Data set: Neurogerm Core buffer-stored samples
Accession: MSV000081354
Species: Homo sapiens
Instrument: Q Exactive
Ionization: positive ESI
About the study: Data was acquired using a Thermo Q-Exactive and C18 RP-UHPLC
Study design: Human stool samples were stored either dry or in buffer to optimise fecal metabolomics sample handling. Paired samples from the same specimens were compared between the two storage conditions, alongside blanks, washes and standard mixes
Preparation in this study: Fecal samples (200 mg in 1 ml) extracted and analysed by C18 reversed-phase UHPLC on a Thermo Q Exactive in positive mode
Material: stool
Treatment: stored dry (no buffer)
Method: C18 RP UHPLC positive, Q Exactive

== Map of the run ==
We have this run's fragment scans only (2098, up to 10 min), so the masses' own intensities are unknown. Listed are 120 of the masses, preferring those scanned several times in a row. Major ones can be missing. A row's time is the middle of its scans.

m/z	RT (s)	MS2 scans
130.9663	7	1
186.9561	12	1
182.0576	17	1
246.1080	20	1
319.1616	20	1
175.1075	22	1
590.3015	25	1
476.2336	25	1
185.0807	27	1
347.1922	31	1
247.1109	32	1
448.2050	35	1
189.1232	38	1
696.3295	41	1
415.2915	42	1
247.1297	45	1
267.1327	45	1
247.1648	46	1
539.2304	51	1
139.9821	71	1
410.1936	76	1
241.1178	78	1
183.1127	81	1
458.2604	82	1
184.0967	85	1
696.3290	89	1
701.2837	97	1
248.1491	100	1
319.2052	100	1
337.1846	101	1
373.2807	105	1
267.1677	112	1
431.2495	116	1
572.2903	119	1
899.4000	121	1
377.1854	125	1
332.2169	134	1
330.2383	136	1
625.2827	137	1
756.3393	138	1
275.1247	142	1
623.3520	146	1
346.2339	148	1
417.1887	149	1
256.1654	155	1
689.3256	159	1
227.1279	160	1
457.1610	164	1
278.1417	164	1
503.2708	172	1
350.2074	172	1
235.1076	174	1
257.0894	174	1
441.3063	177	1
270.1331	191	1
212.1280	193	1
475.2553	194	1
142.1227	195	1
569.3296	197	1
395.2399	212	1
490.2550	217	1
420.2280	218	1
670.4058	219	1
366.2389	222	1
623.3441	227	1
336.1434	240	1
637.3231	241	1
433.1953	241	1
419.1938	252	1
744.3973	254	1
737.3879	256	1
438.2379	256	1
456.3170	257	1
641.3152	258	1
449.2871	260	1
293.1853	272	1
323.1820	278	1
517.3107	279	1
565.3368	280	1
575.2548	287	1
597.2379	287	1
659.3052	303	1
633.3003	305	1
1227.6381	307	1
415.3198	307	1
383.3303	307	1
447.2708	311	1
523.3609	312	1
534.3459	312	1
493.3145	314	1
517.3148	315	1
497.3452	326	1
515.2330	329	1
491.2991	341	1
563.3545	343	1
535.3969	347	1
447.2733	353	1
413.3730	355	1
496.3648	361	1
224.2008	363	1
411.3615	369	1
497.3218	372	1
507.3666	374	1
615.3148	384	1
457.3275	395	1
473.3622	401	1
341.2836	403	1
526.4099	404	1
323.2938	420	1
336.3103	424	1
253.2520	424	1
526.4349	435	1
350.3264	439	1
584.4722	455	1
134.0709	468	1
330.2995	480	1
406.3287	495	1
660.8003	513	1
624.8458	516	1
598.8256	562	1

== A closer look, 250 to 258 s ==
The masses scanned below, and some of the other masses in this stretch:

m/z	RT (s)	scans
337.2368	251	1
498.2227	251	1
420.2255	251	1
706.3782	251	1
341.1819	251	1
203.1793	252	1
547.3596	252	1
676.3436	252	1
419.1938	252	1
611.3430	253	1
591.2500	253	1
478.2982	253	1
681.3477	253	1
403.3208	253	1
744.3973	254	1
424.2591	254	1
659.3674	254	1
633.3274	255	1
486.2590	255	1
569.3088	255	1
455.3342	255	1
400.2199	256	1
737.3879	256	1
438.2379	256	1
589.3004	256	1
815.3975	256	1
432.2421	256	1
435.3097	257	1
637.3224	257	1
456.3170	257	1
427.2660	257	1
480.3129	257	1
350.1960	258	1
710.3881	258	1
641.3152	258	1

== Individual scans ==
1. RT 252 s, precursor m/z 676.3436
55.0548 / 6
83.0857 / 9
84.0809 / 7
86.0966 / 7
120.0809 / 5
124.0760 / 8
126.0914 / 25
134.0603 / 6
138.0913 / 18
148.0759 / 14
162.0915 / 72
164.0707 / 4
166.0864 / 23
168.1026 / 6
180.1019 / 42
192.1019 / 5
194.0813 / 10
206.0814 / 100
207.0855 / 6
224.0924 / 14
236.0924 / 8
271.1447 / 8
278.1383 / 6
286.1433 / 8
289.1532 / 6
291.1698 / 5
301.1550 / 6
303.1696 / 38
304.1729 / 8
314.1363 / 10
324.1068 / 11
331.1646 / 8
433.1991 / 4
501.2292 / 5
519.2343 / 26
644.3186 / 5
Low-mass fragments fit 168.1026 C9H14NO2+, 124.0760 C7H10NO+, 86.0966 C5H12N+, 84.0809 C5H10N+, 83.0857 C6H11+, 55.0548 C4H7+.

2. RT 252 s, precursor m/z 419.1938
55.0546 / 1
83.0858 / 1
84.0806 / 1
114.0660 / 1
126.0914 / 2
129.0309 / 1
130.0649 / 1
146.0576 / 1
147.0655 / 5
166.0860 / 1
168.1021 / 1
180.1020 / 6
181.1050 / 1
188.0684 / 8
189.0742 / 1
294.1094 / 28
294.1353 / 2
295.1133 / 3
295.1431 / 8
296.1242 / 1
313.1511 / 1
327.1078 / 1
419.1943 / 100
Ion formula probably C23H28N2NaO4+.
Fragment ions: 419.1943 precursor; 296.1242 C16H19NNaO3+ (loss of C7H9NO); 294.1094 C16H17NNaO3+ (loss of C7H11NO); 188.0684 C9H11NNaO2+; 180.1020 C10H14NO2+; 147.0655 C6H11O4+; 146.0576 C7H9NNaO+; 126.0914 C7H12NO+

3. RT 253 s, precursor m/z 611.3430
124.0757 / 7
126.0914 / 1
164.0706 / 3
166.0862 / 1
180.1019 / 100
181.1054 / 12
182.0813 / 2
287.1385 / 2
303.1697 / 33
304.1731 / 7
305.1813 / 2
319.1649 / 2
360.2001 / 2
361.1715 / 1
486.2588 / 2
Ion formula probably C33H47N4O7+. Likely class: Tetrapyrroles and derivatives.
Fragment ions: 303.1697 C17H23N2O3+; 180.1019 C10H14NO2+; 124.0757 C7H10NO+

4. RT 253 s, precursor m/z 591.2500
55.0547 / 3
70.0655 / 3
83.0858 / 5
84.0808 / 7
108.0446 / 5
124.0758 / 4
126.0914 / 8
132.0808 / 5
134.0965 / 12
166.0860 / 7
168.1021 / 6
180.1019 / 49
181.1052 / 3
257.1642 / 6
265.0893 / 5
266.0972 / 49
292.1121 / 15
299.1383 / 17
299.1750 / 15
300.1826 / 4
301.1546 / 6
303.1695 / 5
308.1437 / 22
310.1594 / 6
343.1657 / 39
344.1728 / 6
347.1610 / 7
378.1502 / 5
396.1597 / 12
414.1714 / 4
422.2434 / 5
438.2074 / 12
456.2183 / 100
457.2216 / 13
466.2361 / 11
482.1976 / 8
Likely formula C33H35FN2O7 ([M+H]+, ion C33H36FN2O7+). Likely class: Pyrroles.
Fragment ions: 303.1695 C17H23N2O3+; 257.1642 C16H21N2O+; 166.0860 C9H12NO2+; 134.0965 C9H12N+; 132.0808 C9H10N+; 126.0914 C7H12NO+; 84.0808 C5H10N+; 83.0858 C6H11+

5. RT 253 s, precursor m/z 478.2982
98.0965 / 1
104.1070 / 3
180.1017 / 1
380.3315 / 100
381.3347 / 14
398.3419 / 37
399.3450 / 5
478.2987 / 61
Ion formula probably C27H44NO4S+. Likely class: Steroids and steroid derivatives.
Fragment ions: 478.2987 precursor; 398.3419 C27H44NO+ (loss of SO3); 380.3315 C27H42N+ (loss of H2O4S)

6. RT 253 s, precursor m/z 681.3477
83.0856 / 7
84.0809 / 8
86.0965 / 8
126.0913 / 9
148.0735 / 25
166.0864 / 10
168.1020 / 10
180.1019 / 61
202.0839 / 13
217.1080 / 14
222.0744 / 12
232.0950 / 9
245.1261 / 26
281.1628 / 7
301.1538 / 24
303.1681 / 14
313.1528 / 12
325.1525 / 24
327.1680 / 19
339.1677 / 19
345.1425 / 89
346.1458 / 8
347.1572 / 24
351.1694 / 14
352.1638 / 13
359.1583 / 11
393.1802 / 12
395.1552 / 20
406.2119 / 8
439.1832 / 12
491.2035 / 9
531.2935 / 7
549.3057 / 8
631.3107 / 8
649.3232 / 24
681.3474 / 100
Precursor loses CH4O to 649.3232. Low-mass fragments fit 86.0965 C5H12N+, 84.0809 C5H10N+, 83.0856 C6H11+.

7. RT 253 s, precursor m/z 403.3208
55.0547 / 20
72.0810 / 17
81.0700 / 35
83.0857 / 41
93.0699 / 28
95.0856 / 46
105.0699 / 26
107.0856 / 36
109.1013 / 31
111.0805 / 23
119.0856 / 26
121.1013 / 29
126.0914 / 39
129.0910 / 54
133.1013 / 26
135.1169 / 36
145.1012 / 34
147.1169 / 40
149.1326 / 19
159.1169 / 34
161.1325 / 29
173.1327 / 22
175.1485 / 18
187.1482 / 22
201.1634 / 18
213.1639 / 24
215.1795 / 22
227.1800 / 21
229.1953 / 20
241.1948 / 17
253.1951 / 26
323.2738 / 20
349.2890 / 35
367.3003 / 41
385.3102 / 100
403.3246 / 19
The ion is C26H43O3+. Likely class: Steroids and steroid derivatives.
Fragment ions: 403.3246 precursor; 385.3102 C26H41O2+ (loss of H2O); 367.3003 C26H39O+ (loss of 2 H2O); 349.2890 C26H37+ (loss of 3 H2O); 323.2738 C24H35+; 241.1948 C18H25+ (loss of C8H18O3); 229.1953 C17H25+ (loss of C9H18O3); 227.1800 C17H23+ (loss of C9H20O3); 215.1795 C16H23+ (loss of C10H20O3); 213.1639 C16H21+ (loss of C10H22O3); 201.1634 C15H21+; 187.1482 C14H19+; 175.1485 C13H19+; 173.1327 C13H17+; 161.1325 C12H17+; 159.1169 C12H15+; 149.1326 C11H17+; 147.1169 C11H15+; 145.1012 C11H13+; 135.1169 C10H15+; 133.1013 C10H13+; 129.0910 C7H13O2+; 121.1013 C9H13+; 119.0856 C9H11+; 111.0805 C7H11O+; 109.1013 C8H13+; 107.0856 C8H11+; 105.0699 C8H9+; 95.0856 C7H11+; 93.0699 C7H9+; 83.0857 C6H11+; 81.0700 C6H9+; 55.0547 C4H7+

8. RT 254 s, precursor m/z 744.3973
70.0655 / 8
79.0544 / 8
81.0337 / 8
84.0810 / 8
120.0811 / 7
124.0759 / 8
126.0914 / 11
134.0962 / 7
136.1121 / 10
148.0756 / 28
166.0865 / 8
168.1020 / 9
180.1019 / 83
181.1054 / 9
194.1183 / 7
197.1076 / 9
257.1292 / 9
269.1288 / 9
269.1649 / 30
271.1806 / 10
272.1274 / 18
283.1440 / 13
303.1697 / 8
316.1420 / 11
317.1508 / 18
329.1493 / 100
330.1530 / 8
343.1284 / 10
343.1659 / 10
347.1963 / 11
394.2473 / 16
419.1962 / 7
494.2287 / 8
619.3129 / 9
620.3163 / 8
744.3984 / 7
Low-mass fragments fit 136.1121 C9H14N+, 134.0962 C9H12N+, 124.0759 C7H10NO+, 120.0811 C8H10N+, 84.0810 C5H10N+, 81.0337 C5H5O+, 79.0544 C6H7+, 70.0655 C4H8N+.

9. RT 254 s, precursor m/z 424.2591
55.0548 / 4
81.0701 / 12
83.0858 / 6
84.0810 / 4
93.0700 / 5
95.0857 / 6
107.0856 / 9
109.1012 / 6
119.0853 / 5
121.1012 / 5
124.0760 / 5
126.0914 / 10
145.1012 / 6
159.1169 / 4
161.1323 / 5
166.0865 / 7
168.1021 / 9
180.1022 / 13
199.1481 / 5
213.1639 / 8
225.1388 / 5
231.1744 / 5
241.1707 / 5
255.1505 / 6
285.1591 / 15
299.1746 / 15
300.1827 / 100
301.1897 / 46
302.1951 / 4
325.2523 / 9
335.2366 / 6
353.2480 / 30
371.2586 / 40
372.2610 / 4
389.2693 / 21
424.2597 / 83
Candidate ion formulas, none certain: C25H34N3O3+, score 0.63. The first would be C25H33N3O3 as [M+H]+. If C25H34N3O3+: assigned ions: 353.2480 C24H33O2+, 335.2366 C24H31O+, 325.2523 C23H33O+, 301.1897 C18H25N2O2+, 299.1746 C18H23N2O2+, 285.1591 C17H21N2O2+, 255.1505 C16H19N2O+, 241.1707 C16H21N2+, 231.1744 C16H23O+, 225.1388 C15H17N2+, 213.1639 C16H21+, 199.1481 C15H19+, 180.1022 C10H14NO2+, 168.1021 C9H14NO2+, 166.0865 C9H12NO2+, 161.1323 C12H17+, 159.1169 C12H15+, 145.1012 C11H13+, 126.0914 C7H12NO+, 124.0760 C7H10NO+, 121.1012 C9H13+, 119.0853 C9H11+, 109.1012 C8H13+, 107.0856 C8H11+, 95.0857 C7H11+, 93.0700 C7H9+, 84.0810 C5H10N+, 83.0858 C6H11+, 81.0701 C6H9+, 55.0548 C4H7+.

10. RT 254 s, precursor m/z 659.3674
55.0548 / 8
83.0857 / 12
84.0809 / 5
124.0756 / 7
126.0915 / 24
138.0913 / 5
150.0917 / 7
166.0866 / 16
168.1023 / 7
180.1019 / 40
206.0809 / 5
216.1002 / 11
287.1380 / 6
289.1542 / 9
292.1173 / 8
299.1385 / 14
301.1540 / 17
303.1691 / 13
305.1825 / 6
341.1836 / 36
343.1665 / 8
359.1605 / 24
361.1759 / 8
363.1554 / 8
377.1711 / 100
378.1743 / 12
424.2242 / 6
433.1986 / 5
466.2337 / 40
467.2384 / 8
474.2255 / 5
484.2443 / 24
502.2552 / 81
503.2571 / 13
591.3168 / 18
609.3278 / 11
Low-mass fragments fit 150.0917 C9H12NO+, 126.0915 C7H12NO+, 83.0857 C6H11+, 55.0548 C4H7+.

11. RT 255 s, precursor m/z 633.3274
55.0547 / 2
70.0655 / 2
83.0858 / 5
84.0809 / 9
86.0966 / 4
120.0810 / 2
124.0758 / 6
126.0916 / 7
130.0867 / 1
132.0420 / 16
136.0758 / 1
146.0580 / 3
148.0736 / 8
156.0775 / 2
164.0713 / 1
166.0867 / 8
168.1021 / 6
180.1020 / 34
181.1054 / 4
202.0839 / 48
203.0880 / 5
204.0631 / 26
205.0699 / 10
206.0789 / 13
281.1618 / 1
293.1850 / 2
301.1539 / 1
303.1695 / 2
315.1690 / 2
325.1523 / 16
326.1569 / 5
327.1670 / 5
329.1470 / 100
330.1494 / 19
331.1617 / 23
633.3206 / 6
Low-mass fragments fit 126.0916 C7H12NO+, 84.0809 C5H10N+, 83.0858 C6H11+.

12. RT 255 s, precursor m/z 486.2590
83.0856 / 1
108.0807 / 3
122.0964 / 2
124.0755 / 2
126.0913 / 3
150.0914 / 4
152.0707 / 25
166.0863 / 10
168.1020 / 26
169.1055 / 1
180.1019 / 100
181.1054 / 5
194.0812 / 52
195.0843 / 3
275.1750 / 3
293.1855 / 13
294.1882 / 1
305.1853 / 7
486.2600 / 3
Likely formula C26H35N3O6 ([M+H]+, ion C26H36N3O6+).
Fragment ions: 486.2600 precursor; 305.1853 C17H25N2O3+ (loss of C9H11NO3); 293.1855 C16H25N2O3+ (loss of C10H11NO3); 194.0812 C10H12NO3+; 180.1019 C10H14NO2+; 168.1020 C9H14NO2+; 166.0863 C9H12NO2+; 152.0707 C8H10NO2+; 150.0914 C9H12NO+
Structure candidates for C26H35N3O6 [M+H]+, most likely first: 12% CCC1C(=O)NC(Cc2[nH]c(Cc3[nH]c(C=O)c(C)c3CCC(=O)O)c(CCC(=O)O)c2C)C1C (in silico); 88% none of these

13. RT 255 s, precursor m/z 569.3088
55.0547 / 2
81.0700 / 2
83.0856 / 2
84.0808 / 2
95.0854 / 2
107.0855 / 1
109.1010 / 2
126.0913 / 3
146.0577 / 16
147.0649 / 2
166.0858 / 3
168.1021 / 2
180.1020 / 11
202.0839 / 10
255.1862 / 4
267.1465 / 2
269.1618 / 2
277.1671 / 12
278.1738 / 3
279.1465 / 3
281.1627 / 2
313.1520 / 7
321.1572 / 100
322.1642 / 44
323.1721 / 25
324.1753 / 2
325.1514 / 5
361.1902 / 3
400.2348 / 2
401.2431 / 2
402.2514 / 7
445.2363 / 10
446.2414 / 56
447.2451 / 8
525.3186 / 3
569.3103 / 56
Likely formula C32H42N4O4 ([M+Na]+, ion C32H42N4NaO4+). Another ion of the same compound would help confirm this.
Fragment ions: 569.3103 precursor; 325.1514 C17H22N2NaO3+; 313.1520 C16H22N2NaO3+; 202.0839 C10H13NNaO2+; 180.1020 C10H14NO2+; 146.0577 C7H9NNaO+

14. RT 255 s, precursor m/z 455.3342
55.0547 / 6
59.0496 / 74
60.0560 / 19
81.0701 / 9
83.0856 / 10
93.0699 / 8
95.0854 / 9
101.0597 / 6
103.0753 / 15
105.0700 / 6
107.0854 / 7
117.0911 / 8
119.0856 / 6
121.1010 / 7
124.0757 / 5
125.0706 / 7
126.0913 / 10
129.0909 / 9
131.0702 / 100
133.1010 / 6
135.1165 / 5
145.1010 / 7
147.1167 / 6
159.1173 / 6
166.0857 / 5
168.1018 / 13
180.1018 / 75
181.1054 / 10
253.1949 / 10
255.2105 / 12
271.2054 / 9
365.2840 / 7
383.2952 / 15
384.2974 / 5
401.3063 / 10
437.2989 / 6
Low-mass fragments fit 159.1173 C12H15+, 147.1167 C11H15+, 145.1010 C11H13+, 135.1165 C10H15+, 133.1010 C10H13+, 121.1010 C9H13+, 119.0856 C9H11+, 107.0854 C8H11+, 105.0700 C8H9+, 95.0854 C7H11+, 93.0699 C7H9+, 83.0856 C6H11+, 81.0701 C6H9+, 59.0496 C3H7O+, 55.0547 C4H7+.

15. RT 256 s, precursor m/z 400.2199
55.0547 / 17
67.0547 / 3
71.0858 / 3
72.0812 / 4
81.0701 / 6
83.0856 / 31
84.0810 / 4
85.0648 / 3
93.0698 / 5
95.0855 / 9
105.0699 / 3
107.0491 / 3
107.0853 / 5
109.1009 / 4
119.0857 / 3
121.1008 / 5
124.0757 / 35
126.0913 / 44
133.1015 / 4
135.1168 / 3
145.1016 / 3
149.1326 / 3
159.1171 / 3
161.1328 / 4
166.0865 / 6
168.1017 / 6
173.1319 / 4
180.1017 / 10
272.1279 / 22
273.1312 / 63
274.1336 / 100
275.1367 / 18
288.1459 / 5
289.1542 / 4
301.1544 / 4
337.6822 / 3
Low-mass fragments fit 121.1008 C9H13+, 107.0853 C8H11+, 95.0855 C7H11+, 93.0698 C7H9+, 83.0856 C6H11+, 81.0701 C6H9+, 55.0547 C4H7+.

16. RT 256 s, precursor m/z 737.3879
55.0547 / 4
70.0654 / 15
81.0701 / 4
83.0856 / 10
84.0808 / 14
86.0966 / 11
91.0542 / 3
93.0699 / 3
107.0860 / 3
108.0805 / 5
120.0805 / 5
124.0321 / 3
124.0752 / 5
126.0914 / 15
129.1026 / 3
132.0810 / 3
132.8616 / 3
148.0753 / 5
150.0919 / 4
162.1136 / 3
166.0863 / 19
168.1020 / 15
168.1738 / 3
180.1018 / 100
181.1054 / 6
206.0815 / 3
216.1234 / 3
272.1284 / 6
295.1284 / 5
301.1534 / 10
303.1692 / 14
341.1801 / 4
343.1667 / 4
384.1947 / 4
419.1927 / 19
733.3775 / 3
Likely formula C43H52N4O7 ([M+H]+, ion C43H53N4O7+). Likely class: Ibogan-type alkaloids.
Fragment ions: 419.1927 C20H27N4O6+; 343.1667 C19H23N2O4+; 303.1692 C17H23N2O3+; 301.1534 C17H21N2O3+; 295.1284 C14H19N2O5+; 272.1284 C16H18NO3+; 180.1018 C10H14NO2+; 168.1020 C9H14NO2+; 166.0863 C9H12NO2+; 150.0919 C9H12NO+; 148.0753 C9H10NO+; 126.0914 C7H12NO+; 124.0752 C7H10NO+; 120.0805 C8H10N+; 108.0805 C7H10N+; 86.0966 C5H12N+; 84.0808 C5H10N+; 83.0856 C6H11+; 70.0654 C4H8N+

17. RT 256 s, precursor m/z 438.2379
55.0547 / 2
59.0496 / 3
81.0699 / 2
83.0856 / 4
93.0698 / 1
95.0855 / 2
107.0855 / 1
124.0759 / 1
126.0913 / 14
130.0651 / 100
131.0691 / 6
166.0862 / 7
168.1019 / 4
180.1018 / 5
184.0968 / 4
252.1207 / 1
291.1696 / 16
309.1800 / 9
Likely formula C25H31N3O4 ([M+H]+, ion C25H32N3O4+).
Fragment ions: 309.1800 C16H25N2O4+ (loss of C9H7N); 291.1696 C16H23N2O3+ (loss of C9H9NO); 184.0968 C9H14NO3+; 180.1018 C10H14NO2+; 166.0862 C9H12NO2+; 130.0651 C9H8N+; 126.0913 C7H12NO+; 83.0856 C6H11+

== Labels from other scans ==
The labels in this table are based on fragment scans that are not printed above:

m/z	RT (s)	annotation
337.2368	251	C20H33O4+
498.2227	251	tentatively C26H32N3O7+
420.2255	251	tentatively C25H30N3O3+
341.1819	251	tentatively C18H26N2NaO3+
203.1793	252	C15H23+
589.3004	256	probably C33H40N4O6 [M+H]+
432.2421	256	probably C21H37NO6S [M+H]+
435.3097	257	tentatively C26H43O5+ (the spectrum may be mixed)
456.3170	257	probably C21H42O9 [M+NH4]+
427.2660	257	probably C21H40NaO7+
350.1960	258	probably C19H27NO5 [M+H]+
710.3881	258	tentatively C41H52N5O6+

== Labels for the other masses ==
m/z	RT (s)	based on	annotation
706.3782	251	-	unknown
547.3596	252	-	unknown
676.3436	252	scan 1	unknown
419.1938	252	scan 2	tentatively C23H28N2NaO4+
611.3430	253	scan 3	tentatively C33H47N4O7+
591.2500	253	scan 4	probably C33H35FN2O7 [M+H]+
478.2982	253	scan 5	tentatively C27H44NO4S+
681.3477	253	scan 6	unknown
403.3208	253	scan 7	C26H43O3+
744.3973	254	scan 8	unknown
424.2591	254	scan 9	unknown
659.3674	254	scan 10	unknown
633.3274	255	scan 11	unknown
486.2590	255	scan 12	probably C26H35N3O6 [M+H]+
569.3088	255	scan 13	probably C32H42N4O4 [M+Na]+
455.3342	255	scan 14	unknown
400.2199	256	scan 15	unknown
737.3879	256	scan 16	probably C43H52N4O7 [M+H]+
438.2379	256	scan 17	probably C25H31N3O4 [M+H]+
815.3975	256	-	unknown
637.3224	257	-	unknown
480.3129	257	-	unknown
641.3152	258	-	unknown